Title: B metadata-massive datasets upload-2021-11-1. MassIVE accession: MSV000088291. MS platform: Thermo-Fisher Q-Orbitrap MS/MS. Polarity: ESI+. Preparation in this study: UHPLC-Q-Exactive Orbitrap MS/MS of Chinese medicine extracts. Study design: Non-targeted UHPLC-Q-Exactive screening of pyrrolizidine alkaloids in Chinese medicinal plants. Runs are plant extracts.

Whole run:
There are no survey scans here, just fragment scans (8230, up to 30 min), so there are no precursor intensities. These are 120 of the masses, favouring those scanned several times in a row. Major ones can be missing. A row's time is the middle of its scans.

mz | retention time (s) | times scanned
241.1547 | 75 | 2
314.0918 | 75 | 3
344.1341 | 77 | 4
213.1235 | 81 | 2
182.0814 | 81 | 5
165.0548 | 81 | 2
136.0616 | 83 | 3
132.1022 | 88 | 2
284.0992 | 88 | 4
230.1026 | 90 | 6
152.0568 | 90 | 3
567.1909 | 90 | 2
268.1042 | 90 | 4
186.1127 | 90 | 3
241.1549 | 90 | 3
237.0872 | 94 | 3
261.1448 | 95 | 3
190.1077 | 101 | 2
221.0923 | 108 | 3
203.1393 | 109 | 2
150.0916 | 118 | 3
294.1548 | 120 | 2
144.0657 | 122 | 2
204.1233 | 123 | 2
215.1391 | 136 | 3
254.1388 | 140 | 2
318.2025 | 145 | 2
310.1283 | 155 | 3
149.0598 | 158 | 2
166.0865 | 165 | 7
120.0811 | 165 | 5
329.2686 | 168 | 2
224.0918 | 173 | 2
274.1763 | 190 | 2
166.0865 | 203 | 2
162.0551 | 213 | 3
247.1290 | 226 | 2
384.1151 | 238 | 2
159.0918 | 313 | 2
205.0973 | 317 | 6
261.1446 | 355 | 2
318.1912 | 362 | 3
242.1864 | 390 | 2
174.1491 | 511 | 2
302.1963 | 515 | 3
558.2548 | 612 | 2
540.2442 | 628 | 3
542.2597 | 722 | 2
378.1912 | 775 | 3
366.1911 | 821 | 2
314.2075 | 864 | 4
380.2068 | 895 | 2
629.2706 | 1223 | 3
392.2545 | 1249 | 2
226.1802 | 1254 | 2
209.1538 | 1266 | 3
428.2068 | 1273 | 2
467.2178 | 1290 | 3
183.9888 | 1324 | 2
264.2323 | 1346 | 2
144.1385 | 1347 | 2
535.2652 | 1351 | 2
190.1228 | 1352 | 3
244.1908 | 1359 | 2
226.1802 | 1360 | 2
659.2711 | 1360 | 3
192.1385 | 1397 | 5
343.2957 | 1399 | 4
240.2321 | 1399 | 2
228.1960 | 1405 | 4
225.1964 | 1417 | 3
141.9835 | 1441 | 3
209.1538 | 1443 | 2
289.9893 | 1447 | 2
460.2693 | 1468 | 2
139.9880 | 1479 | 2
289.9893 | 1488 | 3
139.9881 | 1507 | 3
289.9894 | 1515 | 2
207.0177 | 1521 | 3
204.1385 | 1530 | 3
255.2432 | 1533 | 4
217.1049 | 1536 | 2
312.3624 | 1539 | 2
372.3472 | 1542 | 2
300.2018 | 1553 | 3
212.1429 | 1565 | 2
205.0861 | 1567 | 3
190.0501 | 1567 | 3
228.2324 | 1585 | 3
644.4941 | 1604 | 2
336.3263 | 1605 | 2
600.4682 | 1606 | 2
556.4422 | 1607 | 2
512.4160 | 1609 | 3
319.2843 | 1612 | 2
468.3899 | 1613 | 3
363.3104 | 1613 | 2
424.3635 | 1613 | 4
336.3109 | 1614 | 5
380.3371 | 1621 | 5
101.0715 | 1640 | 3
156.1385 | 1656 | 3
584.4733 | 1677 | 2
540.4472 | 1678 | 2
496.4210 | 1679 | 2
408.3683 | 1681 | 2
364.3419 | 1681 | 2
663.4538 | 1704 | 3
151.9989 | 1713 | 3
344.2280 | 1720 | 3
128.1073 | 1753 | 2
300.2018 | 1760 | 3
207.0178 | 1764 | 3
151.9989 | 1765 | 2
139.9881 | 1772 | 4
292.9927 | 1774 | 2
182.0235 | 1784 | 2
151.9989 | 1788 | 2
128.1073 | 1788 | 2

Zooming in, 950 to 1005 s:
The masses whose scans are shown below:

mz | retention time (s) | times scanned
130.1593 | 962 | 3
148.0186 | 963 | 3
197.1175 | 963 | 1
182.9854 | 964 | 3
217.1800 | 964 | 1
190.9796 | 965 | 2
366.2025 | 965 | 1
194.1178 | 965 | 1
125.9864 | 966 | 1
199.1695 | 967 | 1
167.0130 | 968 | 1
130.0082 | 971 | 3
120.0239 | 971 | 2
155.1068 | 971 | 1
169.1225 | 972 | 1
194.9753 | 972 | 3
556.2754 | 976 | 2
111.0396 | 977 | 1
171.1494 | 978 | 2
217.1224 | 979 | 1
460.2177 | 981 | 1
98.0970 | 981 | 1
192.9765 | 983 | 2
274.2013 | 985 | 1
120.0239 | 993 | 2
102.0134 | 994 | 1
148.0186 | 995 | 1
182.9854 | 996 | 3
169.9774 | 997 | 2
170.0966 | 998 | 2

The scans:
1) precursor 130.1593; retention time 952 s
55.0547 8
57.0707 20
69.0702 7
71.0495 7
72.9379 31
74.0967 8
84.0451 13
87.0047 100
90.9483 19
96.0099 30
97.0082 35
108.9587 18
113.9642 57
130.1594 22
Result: Tentative composition C8H20N+. This spectrum alone may not be enough to confirm it. Some main peaks are unassigned, so the spectrum may be mixed.

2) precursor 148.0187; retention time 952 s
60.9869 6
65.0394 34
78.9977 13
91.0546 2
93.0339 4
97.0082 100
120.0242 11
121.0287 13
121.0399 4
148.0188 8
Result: Tentative composition C11H2N+. May be an in-source fragment.

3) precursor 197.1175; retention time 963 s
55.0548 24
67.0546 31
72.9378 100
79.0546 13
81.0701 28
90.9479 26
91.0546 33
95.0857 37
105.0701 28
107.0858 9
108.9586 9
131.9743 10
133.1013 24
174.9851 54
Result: Neutral losses: CH2O2 + H2O to 133.1013. Composition C11H17O3+; not identified further. Estimated probability 0.92.
Candidates for C11H16O3 [M+H]+, with the chance of each:
Loliolide, CC1(C)CC(O)CC2(C)OC(=O)C=C12, p=20%
9-ethyl-8-hydroxy-4-oxatricyclo[5.2.1.02,6]decan-3-one, CCC1C(O)C2CC1C1C(=O)OCC21, p=5%
10-ethyl-8-hydroxy-4-oxatricyclo[5.2.1.02,6]decan-3-one, CCC1C2CC(O)C1C1COC(=O)C21, p=5%
something else, p=70%

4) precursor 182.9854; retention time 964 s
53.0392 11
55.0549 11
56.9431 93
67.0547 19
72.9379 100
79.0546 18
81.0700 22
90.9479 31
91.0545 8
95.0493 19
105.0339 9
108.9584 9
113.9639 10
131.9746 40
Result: Likely inorganic or metal-containing ion. Estimated probability 0.80.

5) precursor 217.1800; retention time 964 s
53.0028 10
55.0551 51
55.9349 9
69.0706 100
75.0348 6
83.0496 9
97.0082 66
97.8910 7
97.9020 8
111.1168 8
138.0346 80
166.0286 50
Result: C12H25O3+; most likely C12H24O3 as [M+H]+. No structure assigned. Some main peaks are unassigned, so the spectrum may be mixed.

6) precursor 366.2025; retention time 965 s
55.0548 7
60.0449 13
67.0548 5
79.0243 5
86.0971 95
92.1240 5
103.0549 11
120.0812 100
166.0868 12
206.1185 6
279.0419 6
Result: C18H28N3O5+; most likely C18H27N3O5 as [M+H]+. No structure assigned. Estimated probability 0.95.

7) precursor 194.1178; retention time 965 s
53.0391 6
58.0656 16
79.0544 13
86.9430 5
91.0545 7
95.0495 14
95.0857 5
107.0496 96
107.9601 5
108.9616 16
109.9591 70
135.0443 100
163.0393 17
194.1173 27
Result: C11H16NO2+; most likely C11H15NO2 as [M+H]+. No structure assigned. Estimated probability 0.94.

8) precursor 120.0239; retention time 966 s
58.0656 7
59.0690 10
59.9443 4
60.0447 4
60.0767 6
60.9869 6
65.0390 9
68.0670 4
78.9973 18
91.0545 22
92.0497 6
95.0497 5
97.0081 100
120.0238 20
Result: No confident formula. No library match.

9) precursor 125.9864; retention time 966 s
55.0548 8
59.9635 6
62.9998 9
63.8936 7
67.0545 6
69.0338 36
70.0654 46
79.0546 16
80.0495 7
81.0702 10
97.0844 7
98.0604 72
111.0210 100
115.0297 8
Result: No confident formula. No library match.

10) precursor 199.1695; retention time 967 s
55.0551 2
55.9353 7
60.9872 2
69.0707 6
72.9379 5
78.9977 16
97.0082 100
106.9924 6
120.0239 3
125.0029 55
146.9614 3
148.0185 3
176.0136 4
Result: Composition C12H23O2+; not identified further. Another ion of the same compound would help confirm this. Some main peaks are unassigned, so the spectrum may be mixed.

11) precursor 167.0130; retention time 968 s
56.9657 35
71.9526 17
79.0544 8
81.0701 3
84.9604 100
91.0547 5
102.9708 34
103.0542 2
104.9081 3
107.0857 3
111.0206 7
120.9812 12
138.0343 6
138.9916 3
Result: Reads as calcium adduct ion (CaC5H7N2O2+). Estimated probability 0.75.

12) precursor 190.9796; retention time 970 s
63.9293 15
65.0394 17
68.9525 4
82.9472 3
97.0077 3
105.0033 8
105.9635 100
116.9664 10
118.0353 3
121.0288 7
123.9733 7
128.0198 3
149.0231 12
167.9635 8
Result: Reads as calcium adduct ion (CaC3H7N2O3S+). Estimated probability 0.53.

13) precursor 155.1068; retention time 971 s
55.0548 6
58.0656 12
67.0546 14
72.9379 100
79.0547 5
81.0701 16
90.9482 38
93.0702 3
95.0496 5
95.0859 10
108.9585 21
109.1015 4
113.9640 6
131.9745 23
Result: Neutral losses: C2H4O2 to 95.0859. C9H15O2+; most likely C9H14O2 as [M+H]+. No structure assigned. Some main peaks are unassigned, so the spectrum may be mixed.

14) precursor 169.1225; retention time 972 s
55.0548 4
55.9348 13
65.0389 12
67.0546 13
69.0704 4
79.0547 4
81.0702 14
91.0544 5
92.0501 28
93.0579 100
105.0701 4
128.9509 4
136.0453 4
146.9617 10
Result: C10H17O2+; most likely C10H16O2 as [M+H]+. No structure assigned. Some main peaks are unassigned, so the spectrum may be mixed.

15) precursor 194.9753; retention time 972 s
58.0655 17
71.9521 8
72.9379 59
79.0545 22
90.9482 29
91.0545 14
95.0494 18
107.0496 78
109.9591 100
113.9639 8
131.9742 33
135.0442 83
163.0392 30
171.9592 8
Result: No confident formula. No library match.

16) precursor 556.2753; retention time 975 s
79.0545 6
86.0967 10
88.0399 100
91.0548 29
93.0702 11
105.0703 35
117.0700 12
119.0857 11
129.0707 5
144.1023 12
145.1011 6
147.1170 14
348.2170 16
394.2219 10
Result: Assigned product ions: 105.0703 C8H9+, 91.0548 C7H7+, 88.0399 C3H6NO2+. C27H42NO11+; most likely C27H41NO11 as [M+H]+. No structure assigned. Estimated probability 0.93.

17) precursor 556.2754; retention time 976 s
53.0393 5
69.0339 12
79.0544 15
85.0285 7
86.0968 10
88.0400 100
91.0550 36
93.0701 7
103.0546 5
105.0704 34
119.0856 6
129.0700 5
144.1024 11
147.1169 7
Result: C27H42NO11+; most likely C27H41NO11 as [M+H]+. No structure assigned. Estimated probability 0.92. Class: Prenol lipids.

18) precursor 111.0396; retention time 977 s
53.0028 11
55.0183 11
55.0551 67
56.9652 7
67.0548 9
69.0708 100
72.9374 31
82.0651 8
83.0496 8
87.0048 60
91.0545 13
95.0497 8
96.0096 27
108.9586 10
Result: No confident formula. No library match.

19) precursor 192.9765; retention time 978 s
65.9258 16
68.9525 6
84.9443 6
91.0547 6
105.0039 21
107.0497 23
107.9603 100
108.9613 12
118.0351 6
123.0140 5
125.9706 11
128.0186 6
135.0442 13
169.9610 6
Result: No confident formula. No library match.

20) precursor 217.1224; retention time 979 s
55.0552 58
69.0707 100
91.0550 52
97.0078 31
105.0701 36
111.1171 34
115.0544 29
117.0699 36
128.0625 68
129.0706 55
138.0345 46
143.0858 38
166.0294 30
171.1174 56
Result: Fragments: 171.1174 C13H15+, 69.0707 C5H9+, 55.0552 C4H7+. Composition C14H17O2+; not identified further. Estimated probability 0.99.

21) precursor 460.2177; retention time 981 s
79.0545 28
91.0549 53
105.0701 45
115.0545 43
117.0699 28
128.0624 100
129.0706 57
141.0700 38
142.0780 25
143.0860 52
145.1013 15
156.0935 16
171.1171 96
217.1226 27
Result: Fragment formulas: 171.1171 C13H15+, 129.0706 C10H9+. C21H34NO10+; most likely C21H30O10 as [M+NH4]+. No structure assigned. Estimated probability 0.81.

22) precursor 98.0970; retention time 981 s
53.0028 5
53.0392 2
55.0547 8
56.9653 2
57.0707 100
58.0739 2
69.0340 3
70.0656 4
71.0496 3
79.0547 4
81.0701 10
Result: Assigned ions: 81.0701 C6H9+, 70.0656 C4H8N+, 57.0707 C4H9+, 55.0547 C4H7+. Composition C6H12N+; not identified further. Estimated probability 0.91.

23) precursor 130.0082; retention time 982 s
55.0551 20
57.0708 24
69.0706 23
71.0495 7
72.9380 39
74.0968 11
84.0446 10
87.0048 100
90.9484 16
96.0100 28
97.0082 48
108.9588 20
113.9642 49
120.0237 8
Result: No confident formula. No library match.

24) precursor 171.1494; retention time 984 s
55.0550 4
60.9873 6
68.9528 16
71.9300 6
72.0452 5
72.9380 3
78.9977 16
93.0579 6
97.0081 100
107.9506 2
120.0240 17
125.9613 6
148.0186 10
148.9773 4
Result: Tentative composition C9H19N2O+. This spectrum alone may not be enough to confirm it. Some main peaks are unassigned, so the spectrum may be mixed.

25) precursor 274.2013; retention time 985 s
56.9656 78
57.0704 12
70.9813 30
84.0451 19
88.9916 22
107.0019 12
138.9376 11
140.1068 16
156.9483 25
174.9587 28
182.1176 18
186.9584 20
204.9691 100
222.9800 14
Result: By mass alone: 84.0451 C4H6NO+, 57.0704 C4H9+. No confident formula. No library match.

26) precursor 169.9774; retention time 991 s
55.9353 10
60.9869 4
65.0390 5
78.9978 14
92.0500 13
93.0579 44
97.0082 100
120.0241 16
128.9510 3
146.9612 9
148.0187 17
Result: No confident formula. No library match.

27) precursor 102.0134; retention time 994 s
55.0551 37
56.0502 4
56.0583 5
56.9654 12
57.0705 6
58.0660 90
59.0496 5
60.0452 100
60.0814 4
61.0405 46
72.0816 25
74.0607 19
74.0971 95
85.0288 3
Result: No confident formula. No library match.

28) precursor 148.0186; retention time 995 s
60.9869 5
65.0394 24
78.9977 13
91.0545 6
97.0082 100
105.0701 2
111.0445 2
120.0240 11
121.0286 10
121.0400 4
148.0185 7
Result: Composition C11H2N+; not identified further. May be an in-source fragment.

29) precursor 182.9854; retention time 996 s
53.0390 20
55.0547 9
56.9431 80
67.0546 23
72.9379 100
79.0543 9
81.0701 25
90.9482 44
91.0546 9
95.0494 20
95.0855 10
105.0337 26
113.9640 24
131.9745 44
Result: Likely inorganic or metal-containing ion. Estimated probability 0.80.

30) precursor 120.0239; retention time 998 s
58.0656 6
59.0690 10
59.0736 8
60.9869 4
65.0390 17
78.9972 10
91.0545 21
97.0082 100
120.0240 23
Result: No confident formula. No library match.

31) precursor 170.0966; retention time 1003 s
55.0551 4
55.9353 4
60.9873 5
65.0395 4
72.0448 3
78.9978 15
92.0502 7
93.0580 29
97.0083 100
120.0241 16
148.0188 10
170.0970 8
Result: Composition C12H12N+; not identified further.

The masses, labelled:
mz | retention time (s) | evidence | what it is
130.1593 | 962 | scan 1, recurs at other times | tentatively C8H20N+ (the spectrum may be mixed) (perhaps background, or a peak's tail)
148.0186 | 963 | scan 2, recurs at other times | tentatively C11H2N+ (perhaps background, or a peak's tail)
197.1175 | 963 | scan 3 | C11H17O3+
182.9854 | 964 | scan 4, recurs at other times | probably an inorganic or metal-containing ion (perhaps background, or a peak's tail)
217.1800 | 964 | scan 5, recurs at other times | probably C12H24O3 [M+H]+ (the spectrum may be mixed) (perhaps background, or a peak's tail)
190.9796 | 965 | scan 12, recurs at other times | probably a calcium adduct ion (perhaps background, or a peak's tail)
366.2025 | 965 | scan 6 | probably C18H27N3O5 [M+H]+
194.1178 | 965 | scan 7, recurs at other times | probably C11H15NO2 [M+H]+ (perhaps background, or a peak's tail)
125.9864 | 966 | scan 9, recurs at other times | unknown (perhaps background, or a peak's tail)
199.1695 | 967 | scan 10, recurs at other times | probably C12H23O2+ (the spectrum may be mixed) (perhaps background, or a peak's tail)
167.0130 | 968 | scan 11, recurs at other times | probably a calcium adduct ion (perhaps background, or a peak's tail)
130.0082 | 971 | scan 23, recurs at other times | unknown (perhaps background, or a peak's tail)
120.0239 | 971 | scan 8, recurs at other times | unknown (perhaps background, or a peak's tail)
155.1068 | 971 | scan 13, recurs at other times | probably C9H14O2 [M+H]+ (the spectrum may be mixed) (perhaps background, or a peak's tail)
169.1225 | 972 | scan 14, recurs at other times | probably C10H16O2 [M+H]+ (the spectrum may be mixed) (perhaps background, or a peak's tail)
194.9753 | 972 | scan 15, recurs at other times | unknown (perhaps background, or a peak's tail)
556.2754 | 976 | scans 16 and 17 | probably C27H41NO11 [M+H]+
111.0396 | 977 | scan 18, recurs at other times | unknown (perhaps background, or a peak's tail)
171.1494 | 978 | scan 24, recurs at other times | tentatively C9H19N2O+ (the spectrum may be mixed) (perhaps background, or a peak's tail)
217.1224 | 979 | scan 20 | C14H17O2+
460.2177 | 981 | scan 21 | probably C21H30O10 [M+NH4]+
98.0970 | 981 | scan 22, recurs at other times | C6H12N+ (perhaps background, or a peak's tail)
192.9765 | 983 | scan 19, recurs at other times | unknown (perhaps background, or a peak's tail)
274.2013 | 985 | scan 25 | unknown
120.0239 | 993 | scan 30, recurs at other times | unknown (perhaps background, or a peak's tail)
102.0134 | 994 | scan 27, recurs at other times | unknown (perhaps background, or a peak's tail)
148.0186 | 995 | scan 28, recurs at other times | probably C11H2N+ (perhaps background, or a peak's tail)
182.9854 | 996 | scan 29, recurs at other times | probably an inorganic or metal-containing ion (perhaps background, or a peak's tail)
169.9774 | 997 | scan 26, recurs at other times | unknown (perhaps background, or a peak's tail)
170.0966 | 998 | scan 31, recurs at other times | probably C12H12N+ (perhaps background, or a peak's tail)